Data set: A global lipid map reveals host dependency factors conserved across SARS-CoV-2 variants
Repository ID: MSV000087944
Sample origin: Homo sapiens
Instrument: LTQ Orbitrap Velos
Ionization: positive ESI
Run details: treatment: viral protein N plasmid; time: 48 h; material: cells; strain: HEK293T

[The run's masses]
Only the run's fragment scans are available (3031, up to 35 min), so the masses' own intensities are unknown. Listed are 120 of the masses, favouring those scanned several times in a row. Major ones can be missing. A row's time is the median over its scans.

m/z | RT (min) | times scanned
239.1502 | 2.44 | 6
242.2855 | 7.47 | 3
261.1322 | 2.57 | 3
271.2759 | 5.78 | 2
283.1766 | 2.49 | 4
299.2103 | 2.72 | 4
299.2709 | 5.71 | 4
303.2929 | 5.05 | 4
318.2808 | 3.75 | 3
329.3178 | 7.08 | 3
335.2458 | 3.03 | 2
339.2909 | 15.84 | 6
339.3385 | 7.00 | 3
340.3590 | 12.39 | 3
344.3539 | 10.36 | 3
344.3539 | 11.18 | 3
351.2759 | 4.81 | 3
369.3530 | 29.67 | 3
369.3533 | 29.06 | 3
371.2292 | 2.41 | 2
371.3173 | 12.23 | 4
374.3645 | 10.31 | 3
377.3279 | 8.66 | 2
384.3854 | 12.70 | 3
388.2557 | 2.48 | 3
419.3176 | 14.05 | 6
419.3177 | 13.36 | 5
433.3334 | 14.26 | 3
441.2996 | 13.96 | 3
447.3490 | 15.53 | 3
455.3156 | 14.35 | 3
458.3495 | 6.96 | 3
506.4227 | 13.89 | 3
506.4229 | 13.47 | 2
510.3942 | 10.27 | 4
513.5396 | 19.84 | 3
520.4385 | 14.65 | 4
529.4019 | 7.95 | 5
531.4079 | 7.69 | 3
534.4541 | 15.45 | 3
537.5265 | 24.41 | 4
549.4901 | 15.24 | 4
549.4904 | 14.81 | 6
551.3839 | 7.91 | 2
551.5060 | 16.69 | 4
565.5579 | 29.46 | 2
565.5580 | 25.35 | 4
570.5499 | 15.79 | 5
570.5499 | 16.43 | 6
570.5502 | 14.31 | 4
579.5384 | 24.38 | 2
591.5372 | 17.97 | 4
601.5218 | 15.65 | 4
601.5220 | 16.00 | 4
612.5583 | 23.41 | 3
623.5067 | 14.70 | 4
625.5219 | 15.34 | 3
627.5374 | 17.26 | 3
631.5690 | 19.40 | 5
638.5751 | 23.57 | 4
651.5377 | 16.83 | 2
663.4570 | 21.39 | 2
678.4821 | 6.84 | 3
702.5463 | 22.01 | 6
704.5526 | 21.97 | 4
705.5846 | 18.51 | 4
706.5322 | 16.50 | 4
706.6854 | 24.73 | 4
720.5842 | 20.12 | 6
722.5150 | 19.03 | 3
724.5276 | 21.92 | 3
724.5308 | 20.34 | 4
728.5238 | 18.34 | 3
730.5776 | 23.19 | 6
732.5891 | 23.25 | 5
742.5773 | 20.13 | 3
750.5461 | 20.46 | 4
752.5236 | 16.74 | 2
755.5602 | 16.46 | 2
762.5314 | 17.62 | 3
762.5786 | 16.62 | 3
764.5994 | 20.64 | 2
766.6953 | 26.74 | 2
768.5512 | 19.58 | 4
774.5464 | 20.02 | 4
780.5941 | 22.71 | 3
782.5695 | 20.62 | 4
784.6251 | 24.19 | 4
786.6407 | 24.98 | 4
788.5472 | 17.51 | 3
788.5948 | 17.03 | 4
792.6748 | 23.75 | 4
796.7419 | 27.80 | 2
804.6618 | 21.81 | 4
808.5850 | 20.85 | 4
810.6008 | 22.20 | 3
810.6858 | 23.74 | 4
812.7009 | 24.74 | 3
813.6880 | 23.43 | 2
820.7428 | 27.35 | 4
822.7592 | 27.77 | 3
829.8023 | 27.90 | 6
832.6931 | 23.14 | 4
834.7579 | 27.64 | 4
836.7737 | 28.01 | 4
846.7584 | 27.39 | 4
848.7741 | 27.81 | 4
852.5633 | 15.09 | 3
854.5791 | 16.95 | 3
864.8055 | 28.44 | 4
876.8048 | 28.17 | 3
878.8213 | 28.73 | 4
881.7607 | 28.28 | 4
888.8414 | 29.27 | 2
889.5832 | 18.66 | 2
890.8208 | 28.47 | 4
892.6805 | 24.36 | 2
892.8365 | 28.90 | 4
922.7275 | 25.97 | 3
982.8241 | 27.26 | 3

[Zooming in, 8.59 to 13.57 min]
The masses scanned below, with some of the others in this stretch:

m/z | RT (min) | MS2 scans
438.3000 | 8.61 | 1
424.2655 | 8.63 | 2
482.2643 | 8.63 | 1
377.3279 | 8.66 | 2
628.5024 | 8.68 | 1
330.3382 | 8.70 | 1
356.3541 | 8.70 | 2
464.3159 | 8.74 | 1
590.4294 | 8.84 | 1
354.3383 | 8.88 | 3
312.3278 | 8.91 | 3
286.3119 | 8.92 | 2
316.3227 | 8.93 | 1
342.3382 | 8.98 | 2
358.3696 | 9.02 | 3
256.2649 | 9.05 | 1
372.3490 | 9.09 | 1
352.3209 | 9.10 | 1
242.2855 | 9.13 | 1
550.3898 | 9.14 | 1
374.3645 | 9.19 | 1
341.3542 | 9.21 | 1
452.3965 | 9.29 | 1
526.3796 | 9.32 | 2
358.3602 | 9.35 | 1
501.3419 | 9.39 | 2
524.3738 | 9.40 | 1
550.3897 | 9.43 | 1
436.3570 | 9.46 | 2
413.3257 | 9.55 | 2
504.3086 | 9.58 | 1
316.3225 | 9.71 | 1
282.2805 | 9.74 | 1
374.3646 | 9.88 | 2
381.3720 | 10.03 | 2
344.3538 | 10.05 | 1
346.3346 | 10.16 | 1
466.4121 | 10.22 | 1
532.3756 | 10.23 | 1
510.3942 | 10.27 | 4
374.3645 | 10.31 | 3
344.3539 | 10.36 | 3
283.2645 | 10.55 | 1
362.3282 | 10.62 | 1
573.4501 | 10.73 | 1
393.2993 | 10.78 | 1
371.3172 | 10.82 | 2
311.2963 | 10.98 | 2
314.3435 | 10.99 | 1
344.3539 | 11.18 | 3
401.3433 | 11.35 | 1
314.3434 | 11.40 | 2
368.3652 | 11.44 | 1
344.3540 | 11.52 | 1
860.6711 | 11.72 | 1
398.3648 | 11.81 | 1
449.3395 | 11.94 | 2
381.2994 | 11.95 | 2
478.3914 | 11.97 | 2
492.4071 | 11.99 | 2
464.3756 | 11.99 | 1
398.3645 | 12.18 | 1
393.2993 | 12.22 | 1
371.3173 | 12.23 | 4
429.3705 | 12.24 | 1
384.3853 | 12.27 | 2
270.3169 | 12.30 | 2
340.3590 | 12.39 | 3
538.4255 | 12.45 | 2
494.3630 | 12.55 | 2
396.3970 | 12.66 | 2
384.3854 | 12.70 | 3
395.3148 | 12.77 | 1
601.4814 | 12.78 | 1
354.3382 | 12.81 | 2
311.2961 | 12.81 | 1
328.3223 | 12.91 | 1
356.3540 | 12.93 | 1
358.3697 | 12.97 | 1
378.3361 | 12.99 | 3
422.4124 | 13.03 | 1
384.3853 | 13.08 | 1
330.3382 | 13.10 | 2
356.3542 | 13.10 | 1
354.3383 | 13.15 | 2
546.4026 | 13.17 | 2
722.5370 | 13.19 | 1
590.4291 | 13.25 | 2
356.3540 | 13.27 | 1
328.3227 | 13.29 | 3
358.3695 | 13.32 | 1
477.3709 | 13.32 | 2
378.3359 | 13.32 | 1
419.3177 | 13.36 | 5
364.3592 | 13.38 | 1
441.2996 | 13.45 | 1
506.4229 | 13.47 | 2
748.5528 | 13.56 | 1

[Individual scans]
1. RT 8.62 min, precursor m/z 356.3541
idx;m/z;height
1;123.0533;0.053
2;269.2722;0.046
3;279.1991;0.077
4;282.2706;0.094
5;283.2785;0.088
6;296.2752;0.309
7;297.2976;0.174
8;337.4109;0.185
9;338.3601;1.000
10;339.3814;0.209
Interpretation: Best ion formula, uncertain: C22H46NO2+. Some main peaks are unassigned, so the spectrum may be mixed.

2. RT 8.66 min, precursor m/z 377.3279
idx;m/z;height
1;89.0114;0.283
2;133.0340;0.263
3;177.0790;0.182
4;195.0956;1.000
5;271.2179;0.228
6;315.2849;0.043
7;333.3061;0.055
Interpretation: The ion is C21H45O5+. A better scan would help confirm this. Some main peaks are unassigned, so the spectrum may be mixed.

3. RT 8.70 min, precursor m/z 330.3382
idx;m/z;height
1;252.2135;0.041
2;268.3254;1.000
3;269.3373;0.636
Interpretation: The ion is C20H44NO2+. Some main peaks are unassigned, so the spectrum may be mixed.

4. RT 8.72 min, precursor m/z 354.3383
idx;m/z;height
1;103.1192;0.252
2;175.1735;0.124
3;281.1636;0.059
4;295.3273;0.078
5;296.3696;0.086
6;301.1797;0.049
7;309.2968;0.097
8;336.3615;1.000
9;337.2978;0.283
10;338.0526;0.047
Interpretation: Best ion formula, uncertain: C22H44NO2+. Some main peaks are unassigned, so the spectrum may be mixed.

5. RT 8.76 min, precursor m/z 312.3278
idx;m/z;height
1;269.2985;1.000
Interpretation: Best ion formula, uncertain: C20H42NO+. Another ion of the same compound would help confirm this. Some main peaks are unassigned, so the spectrum may be mixed.

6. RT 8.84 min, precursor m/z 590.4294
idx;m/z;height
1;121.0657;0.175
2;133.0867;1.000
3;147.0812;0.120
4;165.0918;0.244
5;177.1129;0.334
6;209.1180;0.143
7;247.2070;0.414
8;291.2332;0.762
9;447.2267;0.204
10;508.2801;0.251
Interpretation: Tentatively CCCCCCCCCc1ccc(OCCOCCOCCOCCOCCOCCOCCOCCO)cc1 or a related isomer (C31H56O9, [M+NH4]+). Confidence 0.52.
Ranked candidates for C31H56O9 [M+NH4]+:
  CCCCCCCCCc1ccc(OCCOCCOCCOCCOCCOCCOCCOCCO)cc1 (0.33)
  CCC(C)CCC(CC)c1ccc(OCCOCCOCCOCCOCCOCCOCCOCCO)cc1 (0.04)
  CCCCCCC(C)(C)c1ccc(OCCOCCOCCOCCOCCOCCOCCOCCO)cc1 (0.04)
  CCCCC(CCCC)c1ccc(OCCOCCOCCOCCOCCOCCOCCOCCO)cc1 (0.03)
  none of these (0.56)
Fragment ions:
  291.2332 = C19H31O2+
  247.2070 = C17H27O+
  209.1180 = C12H17O3+
  165.0918 = C10H13O2+
  147.0812 = C10H11O+
  121.0657 = C8H9O+

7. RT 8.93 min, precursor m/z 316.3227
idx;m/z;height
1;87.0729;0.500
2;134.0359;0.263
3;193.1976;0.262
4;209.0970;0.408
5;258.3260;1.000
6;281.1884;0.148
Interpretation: Best ion formula, uncertain: C19H42NO2+. Some main peaks are unassigned, so the spectrum may be mixed.

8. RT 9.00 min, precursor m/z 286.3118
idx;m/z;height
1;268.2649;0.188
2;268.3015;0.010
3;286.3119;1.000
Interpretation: Best ion formula, uncertain: C18H40NO+. A better scan would help confirm this.

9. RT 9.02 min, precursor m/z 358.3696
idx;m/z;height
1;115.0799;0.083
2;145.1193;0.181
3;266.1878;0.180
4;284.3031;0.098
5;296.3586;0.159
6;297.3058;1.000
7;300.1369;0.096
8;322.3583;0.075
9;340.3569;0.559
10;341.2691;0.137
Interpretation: Best ion formula, uncertain: C22H48NO2+.

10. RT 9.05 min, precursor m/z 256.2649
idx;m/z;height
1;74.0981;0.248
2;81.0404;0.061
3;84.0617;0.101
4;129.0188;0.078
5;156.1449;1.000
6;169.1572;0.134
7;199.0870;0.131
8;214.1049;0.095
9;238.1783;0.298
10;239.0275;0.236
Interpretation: Best ion formula, uncertain: C16H34NO+. A better scan would help confirm this. Some main peaks are unassigned, so the spectrum may be mixed.

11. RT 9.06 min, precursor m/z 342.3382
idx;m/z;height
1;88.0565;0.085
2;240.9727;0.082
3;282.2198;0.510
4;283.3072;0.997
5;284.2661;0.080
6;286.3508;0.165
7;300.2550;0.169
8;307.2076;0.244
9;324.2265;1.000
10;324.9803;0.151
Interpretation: Best ion formula, uncertain: C21H44NO2+. Some main peaks are unassigned, so the spectrum may be mixed.

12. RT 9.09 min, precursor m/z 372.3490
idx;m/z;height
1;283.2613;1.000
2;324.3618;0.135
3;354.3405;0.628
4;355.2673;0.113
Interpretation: Best ion formula, uncertain: C22H46NO3+. A better scan would help confirm this.

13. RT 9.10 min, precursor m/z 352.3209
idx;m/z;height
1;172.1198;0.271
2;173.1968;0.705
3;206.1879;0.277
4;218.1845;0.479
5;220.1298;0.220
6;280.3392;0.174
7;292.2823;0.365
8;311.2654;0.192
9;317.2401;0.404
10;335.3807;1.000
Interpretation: Best ion formula, uncertain: C20H43NNaO2+. Another ion of the same compound would help confirm this. Some main peaks are unassigned, so the spectrum may be mixed.

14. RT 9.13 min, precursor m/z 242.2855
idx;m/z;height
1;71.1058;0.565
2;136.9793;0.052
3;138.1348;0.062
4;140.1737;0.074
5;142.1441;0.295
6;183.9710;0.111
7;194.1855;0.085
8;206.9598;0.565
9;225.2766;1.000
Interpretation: Best ion formula, uncertain: C16H36N+. Some main peaks are unassigned, so the spectrum may be mixed.

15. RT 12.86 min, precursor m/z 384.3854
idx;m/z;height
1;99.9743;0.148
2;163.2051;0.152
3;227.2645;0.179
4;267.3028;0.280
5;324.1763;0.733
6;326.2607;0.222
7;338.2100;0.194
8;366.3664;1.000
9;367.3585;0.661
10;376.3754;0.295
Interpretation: Best ion formula, uncertain: C24H50NO2+. Some main peaks are unassigned, so the spectrum may be mixed.

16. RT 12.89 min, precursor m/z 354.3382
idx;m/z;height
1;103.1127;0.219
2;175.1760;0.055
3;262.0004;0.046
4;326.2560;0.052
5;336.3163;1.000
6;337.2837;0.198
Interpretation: Best ion formula, uncertain: C22H44NO2+. Some main peaks are unassigned, so the spectrum may be mixed.

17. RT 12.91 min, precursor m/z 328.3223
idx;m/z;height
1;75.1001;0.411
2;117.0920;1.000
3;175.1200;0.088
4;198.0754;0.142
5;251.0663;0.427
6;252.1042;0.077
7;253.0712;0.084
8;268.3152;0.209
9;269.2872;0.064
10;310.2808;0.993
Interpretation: The ion is C20H42NO2+. Some main peaks are unassigned, so the spectrum may be mixed.

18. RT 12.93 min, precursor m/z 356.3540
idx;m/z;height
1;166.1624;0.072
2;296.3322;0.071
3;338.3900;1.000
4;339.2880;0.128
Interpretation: The ion is C22H46NO2+. Some main peaks are unassigned, so the spectrum may be mixed.

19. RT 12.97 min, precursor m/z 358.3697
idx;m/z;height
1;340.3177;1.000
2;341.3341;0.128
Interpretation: The ion is C22H48NO2+. Some main peaks are unassigned, so the spectrum may be mixed.

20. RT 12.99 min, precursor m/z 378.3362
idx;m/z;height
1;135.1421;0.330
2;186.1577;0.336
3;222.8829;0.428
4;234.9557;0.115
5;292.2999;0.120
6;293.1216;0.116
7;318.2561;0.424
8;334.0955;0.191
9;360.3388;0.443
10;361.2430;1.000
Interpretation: Best ion formula, uncertain: C22H45NNaO2+. Another ion of the same compound would help confirm this. Some main peaks are unassigned, so the spectrum may be mixed.

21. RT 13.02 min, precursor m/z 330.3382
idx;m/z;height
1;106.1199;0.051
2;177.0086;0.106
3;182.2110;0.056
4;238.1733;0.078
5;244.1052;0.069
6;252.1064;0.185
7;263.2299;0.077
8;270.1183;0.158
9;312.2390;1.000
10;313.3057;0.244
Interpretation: Best ion formula, uncertain: C20H44NO2+. Some main peaks are unassigned, so the spectrum may be mixed.

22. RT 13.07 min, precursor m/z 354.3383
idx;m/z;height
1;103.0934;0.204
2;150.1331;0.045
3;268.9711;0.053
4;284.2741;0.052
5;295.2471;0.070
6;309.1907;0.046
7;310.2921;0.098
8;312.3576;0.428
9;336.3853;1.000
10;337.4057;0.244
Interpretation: Best ion formula, uncertain: C22H44NO2+. Some main peaks are unassigned, so the spectrum may be mixed.

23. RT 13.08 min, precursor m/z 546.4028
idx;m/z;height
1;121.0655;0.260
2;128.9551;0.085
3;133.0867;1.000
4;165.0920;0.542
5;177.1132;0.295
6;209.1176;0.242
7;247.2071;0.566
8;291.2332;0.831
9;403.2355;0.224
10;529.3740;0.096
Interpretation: Tentatively CCCCCCCCCc1ccc(OCCOCCOCCOCCOCCOCCOCCO)cc1 or a related isomer (C29H52O8, [M+NH4]+). Confidence 0.51.
Ranked candidates for C29H52O8 [M+NH4]+:
  CCCCCCCCCc1ccc(OCCOCCOCCOCCOCCOCCOCCO)cc1 (0.21)
  CCCCCCC(C)(C)c1ccc(OCCOCCOCCOCCOCCOCCOCCO)cc1 (0.17)
  none of these (0.62)
Fragment ions:
  403.2355 = C20H35O8+
  291.2332 = C19H31O2+
  247.2071 = C17H27O+
  209.1176 = C12H17O3+
  165.0920 = C10H13O2+
  121.0655 = C8H9O+

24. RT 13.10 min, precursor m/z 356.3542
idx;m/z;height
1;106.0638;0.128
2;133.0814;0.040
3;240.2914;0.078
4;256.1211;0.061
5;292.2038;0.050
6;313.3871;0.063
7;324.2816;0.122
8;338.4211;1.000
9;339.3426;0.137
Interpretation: Best ion formula, uncertain: C22H46NO2+. Some main peaks are unassigned, so the spectrum may be mixed.

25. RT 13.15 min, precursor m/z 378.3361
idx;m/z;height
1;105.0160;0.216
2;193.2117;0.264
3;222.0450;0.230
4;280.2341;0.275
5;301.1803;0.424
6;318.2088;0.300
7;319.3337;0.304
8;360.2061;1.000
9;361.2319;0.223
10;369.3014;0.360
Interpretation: Best ion formula, uncertain: C22H45NNaO2+. Another ion of the same compound would help confirm this. Some main peaks are unassigned, so the spectrum may be mixed.

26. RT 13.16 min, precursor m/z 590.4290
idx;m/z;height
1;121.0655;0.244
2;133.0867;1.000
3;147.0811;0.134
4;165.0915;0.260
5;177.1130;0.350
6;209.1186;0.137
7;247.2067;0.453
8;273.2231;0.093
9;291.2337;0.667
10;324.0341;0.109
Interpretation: Tentatively CCCCCCCCCc1ccc(OCCOCCOCCOCCOCCOCCOCCOCCO)cc1 or a related isomer (C31H56O9, [M+NH4]+). Confidence 0.52.
Ranked candidates for C31H56O9 [M+NH4]+:
  CCCCCCCCCc1ccc(OCCOCCOCCOCCOCCOCCOCCOCCO)cc1 (0.33)
  CCC(C)CCC(CC)c1ccc(OCCOCCOCCOCCOCCOCCOCCOCCO)cc1 (0.04)
  CCCCCCC(C)(C)c1ccc(OCCOCCOCCOCCOCCOCCOCCOCCO)cc1 (0.04)
  CCCCC(CCCC)c1ccc(OCCOCCOCCOCCOCCOCCOCCOCCO)cc1 (0.03)
  none of these (0.56)
Fragment ions:
  291.2337 = C19H31O2+
  273.2231 = C19H29O+
  247.2067 = C17H27O+
  209.1186 = C12H17O3+
  165.0915 = C10H13O2+
  147.0811 = C10H11O+
  121.0655 = C8H9O+

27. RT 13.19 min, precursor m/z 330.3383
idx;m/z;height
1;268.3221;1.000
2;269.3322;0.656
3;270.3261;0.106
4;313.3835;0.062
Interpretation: The ion is C20H44NO2+. A better scan would help confirm this.

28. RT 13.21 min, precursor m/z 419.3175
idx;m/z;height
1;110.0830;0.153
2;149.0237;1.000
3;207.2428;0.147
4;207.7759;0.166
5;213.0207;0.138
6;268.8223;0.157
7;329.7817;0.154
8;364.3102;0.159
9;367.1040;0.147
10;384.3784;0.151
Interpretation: Best ion formula, uncertain: C26H43O4+.

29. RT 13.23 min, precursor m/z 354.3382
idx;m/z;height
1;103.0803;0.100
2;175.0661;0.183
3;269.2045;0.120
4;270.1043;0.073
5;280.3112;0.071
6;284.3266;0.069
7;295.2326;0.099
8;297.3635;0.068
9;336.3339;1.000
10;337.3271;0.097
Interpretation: Best ion formula, uncertain: C22H44NO2+. Some main peaks are unassigned, so the spectrum may be mixed.

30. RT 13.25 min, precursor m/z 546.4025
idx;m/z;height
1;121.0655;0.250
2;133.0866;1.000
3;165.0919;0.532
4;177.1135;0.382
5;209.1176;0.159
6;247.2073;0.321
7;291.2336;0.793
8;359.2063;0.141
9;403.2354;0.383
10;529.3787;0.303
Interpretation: Tentatively CCCCCCCCCc1ccc(OCCOCCOCCOCCOCCOCCOCCO)cc1 or a related isomer (C29H52O8, [M+NH4]+). Confidence 0.51.
Ranked candidates for C29H52O8 [M+NH4]+:
  CCCCCCCCCc1ccc(OCCOCCOCCOCCOCCOCCOCCO)cc1 (0.21)
  CCCCCCC(C)(C)c1ccc(OCCOCCOCCOCCOCCOCCOCCO)cc1 (0.17)
  none of these (0.62)
Fragment ions:
  403.2354 = C20H35O8+
  291.2336 = C19H31O2+
  247.2073 = C17H27O+
  209.1176 = C12H17O3+
  165.0919 = C10H13O2+
  121.0655 = C8H9O+

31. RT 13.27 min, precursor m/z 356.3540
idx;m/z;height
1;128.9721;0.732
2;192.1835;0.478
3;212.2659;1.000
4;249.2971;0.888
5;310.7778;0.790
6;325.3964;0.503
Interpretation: The ion is C22H46NO2+. Some main peaks are unassigned, so the spectrum may be mixed.

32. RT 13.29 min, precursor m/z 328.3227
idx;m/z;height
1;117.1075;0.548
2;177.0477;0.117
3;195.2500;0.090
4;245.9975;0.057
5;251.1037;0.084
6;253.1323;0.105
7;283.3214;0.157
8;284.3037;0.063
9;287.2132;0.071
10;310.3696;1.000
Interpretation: The ion is C20H42NO2+. Some main peaks are unassigned, so the spectrum may be mixed.

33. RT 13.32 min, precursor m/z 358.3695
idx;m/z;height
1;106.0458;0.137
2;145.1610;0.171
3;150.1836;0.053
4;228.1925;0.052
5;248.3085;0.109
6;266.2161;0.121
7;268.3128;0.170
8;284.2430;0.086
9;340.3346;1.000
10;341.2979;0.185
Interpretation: Tentatively Butyl stearate, CCCCCCCCCCCCCCCCCC(=O)OCCCC or a related isomer (C22H44O2, [M+NH4]+). Confidence 0.60.
Ranked candidates for C22H44O2 [M+NH4]+:
  Butyl stearate, CCCCCCCCCCCCCCCCCC(=O)OCCCC (0.19)
  behenic-acid, CCCCCCCCCCCCCCCCCCCCCC(=O)O (0.07)
  Decyl laurate, CCCCCCCCCCCC(=O)OCCCCCCCCCC (0.04)
  dodecyl decanoate, CCCCCCCCCCCCOC(=O)CCCCCCCCC (0.03)
  hexadecyl hexanoate, CCCCCCCCCCCCCCCCOC(=O)CCCCC (0.03)
  none of these (0.64)

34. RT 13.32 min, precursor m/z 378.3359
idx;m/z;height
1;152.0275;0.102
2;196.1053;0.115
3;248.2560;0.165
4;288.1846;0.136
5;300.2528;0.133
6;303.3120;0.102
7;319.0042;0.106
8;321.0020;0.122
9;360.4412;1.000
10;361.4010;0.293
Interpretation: Best ion formula, uncertain: C22H45NNaO2+. Another ion of the same compound would help confirm this. Some main peaks are unassigned, so the spectrum may be mixed.

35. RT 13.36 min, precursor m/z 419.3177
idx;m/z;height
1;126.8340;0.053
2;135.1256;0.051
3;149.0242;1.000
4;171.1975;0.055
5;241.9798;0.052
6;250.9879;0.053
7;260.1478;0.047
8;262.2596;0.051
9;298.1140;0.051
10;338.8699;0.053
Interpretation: Likely formula C26H42O4 ([M+H]+, ion C26H43O4+). Confidence 0.87.
Ranked candidates for C26H42O4 [M+H]+:
  Diisononyl phthalate, CC(C)CCCCCCOC(=O)c1ccccc1C(=O)OCCCCCCC(C)C (0.13)
  Octyl decyl phthalate, CCCCCCCCCCOC(=O)c1ccccc1C(=O)OCCCCCCCC (0.06)
  Dinonyl phthalate, CCCCCCCCCOC(=O)c1ccccc1C(=O)OCCCCCCCCC (0.04)
  Di(2-nonyl) phthalate, CCCCCCCC(C)OC(=O)c1ccccc1C(=O)OC(C)CCCCCCC (0.03)
  none of these (0.74)
Fragment ions:
  149.0242 = C8H5O3+

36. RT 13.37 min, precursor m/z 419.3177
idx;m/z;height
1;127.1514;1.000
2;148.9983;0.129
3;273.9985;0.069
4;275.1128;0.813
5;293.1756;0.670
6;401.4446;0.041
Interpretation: The ion is C26H43O4+. A better scan would help confirm this. Some main peaks are unassigned, so the spectrum may be mixed.

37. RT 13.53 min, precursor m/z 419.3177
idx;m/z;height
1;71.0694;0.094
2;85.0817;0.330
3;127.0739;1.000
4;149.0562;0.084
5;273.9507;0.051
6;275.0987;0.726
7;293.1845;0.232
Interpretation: Best ion formula, uncertain: C26H43O4+. A better scan would help confirm this. Some main peaks are unassigned, so the spectrum may be mixed.

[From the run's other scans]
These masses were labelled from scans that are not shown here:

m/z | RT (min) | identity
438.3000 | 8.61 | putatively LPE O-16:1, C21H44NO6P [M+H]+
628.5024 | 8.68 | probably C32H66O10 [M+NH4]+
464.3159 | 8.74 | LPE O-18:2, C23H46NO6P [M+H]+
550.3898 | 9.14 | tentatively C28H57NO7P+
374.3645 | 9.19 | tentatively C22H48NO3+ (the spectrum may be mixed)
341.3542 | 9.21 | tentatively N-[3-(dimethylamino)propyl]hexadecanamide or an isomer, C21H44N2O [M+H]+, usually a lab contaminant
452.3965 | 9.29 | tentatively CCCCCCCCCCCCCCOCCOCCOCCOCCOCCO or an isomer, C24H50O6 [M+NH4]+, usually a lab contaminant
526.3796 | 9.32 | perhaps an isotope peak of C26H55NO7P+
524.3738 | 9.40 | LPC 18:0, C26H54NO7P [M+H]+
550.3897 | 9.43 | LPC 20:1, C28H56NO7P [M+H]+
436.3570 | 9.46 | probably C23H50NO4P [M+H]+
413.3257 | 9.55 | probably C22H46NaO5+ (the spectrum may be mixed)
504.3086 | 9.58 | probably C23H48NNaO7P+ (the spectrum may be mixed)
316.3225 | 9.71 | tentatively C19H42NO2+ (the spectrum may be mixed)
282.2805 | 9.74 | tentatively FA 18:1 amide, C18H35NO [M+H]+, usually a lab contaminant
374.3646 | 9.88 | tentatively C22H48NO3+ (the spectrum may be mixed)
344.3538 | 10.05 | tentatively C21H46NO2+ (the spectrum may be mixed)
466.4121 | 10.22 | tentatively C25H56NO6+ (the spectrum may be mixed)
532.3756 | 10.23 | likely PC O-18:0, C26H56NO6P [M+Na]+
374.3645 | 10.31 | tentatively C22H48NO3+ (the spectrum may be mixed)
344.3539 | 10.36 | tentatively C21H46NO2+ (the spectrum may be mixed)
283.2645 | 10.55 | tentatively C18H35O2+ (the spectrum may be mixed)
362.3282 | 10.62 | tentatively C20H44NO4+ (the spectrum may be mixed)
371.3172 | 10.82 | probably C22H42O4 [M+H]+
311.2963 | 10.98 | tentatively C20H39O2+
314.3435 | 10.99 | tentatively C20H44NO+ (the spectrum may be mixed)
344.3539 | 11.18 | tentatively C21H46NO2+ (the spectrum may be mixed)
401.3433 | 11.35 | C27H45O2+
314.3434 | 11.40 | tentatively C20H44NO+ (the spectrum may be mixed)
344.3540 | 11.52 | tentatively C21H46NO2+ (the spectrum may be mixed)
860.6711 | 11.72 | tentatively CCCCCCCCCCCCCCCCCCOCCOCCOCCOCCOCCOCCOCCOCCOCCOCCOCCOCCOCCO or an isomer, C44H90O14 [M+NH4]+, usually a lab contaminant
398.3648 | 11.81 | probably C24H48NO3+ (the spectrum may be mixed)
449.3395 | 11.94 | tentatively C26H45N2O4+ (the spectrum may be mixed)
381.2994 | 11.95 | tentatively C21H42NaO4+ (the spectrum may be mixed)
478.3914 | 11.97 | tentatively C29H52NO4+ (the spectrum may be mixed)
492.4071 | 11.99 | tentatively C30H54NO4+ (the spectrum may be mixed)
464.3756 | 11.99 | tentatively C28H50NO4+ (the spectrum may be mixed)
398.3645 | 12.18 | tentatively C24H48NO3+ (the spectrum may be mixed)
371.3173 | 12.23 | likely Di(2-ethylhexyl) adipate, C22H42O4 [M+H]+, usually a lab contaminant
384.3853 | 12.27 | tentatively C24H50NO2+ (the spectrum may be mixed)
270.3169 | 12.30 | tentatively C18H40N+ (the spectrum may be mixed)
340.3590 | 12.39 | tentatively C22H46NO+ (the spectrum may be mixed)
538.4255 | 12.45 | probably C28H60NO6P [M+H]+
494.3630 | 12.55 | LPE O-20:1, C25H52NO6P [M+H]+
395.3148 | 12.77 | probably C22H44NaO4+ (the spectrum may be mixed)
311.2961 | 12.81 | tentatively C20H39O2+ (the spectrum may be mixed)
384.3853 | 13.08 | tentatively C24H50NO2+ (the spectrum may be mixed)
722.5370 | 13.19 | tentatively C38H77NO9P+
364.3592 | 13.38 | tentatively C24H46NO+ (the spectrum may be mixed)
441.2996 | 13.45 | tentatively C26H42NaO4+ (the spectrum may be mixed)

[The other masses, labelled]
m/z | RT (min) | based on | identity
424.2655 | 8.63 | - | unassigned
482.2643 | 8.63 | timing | probably [M+2Na-H]+ of the molecule that gives 438.3000 (putatively LPE O-16:1)
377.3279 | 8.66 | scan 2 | probably C21H45O5+ (the spectrum may be mixed)
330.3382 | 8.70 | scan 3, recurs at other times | probably C20H44NO2+ (the spectrum may be mixed) (perhaps background, or a peak's tail)
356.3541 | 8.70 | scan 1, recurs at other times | tentatively C22H46NO2+ (the spectrum may be mixed) (perhaps background, or a peak's tail)
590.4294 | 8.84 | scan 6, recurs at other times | tentatively CCCCCCCCCc1ccc(OCCOCCOCCOCCOCCOCCOCCOCCO)cc1 or an isomer, C31H56O9 [M+NH4]+, usually a lab contaminant (perhaps background, or a peak's tail)
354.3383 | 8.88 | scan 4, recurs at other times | tentatively C22H44NO2+ (the spectrum may be mixed) (perhaps background, or a peak's tail)
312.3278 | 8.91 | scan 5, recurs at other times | tentatively C20H42NO+ (the spectrum may be mixed) (perhaps background, or a peak's tail)
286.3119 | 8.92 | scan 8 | tentatively C18H40NO+
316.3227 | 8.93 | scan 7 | tentatively C19H42NO2+ (the spectrum may be mixed)
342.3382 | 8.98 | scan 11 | tentatively C21H44NO2+ (the spectrum may be mixed)
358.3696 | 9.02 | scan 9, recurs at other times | tentatively C22H48NO2+ (perhaps background, or a peak's tail)
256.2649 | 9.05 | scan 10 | tentatively C16H34NO+ (the spectrum may be mixed)
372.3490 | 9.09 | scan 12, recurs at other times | tentatively C22H46NO3+ (perhaps background, or a peak's tail)
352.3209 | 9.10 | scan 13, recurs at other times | tentatively C20H43NNaO2+ (the spectrum may be mixed) (perhaps background, or a peak's tail)
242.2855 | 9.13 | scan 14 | tentatively C16H36N+ (the spectrum may be mixed)
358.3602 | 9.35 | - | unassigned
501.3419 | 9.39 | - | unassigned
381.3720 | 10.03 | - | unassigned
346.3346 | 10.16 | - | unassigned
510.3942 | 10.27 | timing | probably [M+H]+ of the molecule that gives 532.3756 (likely PC O-18:0)
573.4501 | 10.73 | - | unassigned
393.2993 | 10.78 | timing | probably [M+Na]+ of the molecule that gives 371.3172 (C22H42O4)
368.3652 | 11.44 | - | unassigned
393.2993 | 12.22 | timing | probably [M+Na]+ of the molecule that gives 371.3173 (likely Di(2-ethylhexyl) adipate), usually a lab contaminant
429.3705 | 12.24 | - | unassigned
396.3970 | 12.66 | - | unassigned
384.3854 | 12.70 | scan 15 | tentatively C24H50NO2+ (the spectrum may be mixed)
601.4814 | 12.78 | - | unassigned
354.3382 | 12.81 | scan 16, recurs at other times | tentatively C22H44NO2+ (the spectrum may be mixed) (perhaps background, or a peak's tail)
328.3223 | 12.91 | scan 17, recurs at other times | probably C20H42NO2+ (the spectrum may be mixed) (perhaps background, or a peak's tail)
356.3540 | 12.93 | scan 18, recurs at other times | probably C22H46NO2+ (the spectrum may be mixed) (perhaps background, or a peak's tail)
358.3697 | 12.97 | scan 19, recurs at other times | probably C22H48NO2+ (the spectrum may be mixed) (perhaps background, or a peak's tail)
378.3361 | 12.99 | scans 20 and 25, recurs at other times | tentatively C22H45NNaO2+ (the spectrum may be mixed) (perhaps background, or a peak's tail)
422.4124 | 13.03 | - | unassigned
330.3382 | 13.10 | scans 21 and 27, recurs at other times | tentatively C20H44NO2+ (the spectrum may be mixed) (perhaps background, or a peak's tail)
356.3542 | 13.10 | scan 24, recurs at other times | tentatively C22H46NO2+ (the spectrum may be mixed) (perhaps background, or a peak's tail)
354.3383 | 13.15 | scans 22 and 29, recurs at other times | tentatively C22H44NO2+ (the spectrum may be mixed) (perhaps background, or a peak's tail)
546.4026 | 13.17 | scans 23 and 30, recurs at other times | tentatively CCCCCCCCCc1ccc(OCCOCCOCCOCCOCCOCCOCCO)cc1 or an isomer, C29H52O8 [M+NH4]+, usually a lab contaminant (perhaps background, or a peak's tail)
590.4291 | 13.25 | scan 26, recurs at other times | tentatively CCCCCCCCCc1ccc(OCCOCCOCCOCCOCCOCCOCCOCCO)cc1 or an isomer, C31H56O9 [M+NH4]+, usually a lab contaminant (perhaps background, or a peak's tail)
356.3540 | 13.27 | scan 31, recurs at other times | probably C22H46NO2+ (the spectrum may be mixed) (perhaps background, or a peak's tail)
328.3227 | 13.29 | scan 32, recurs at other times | probably C20H42NO2+ (the spectrum may be mixed) (perhaps background, or a peak's tail)
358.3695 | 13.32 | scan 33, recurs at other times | tentatively Butyl stearate or an isomer, C22H44O2 [M+NH4]+ (perhaps background, or a peak's tail)
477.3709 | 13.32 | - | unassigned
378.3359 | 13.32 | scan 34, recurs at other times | tentatively C22H45NNaO2+ (the spectrum may be mixed) (perhaps background, or a peak's tail)
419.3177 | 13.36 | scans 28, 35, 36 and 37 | probably C26H42O4 [M+H]+
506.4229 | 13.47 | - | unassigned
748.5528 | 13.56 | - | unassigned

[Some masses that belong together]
- At 8.61 min, 2 masses probably come from one molecule, putatively LPE O-16:1 (C21H44NO6P): 438.3000 [M+H]+ and 482.2643 [M+2Na-H]+.
- At 10.23 min, 2 masses probably come from one molecule, likely PC O-18:0 (C26H56NO6P): 532.3756 [M+Na]+ and 510.3942 [M+H]+.
- At 10.82 min, 2 masses probably come from one molecule, C22H42O4: 371.3172 [M+H]+ and 393.2993 [M+Na]+.
- At 12.23 min, 2 masses probably come from one molecule, likely Di(2-ethylhexyl) adipate (C22H42O4), usually a lab contaminant: 371.3173 [M+H]+ and 393.2993 [M+Na]+.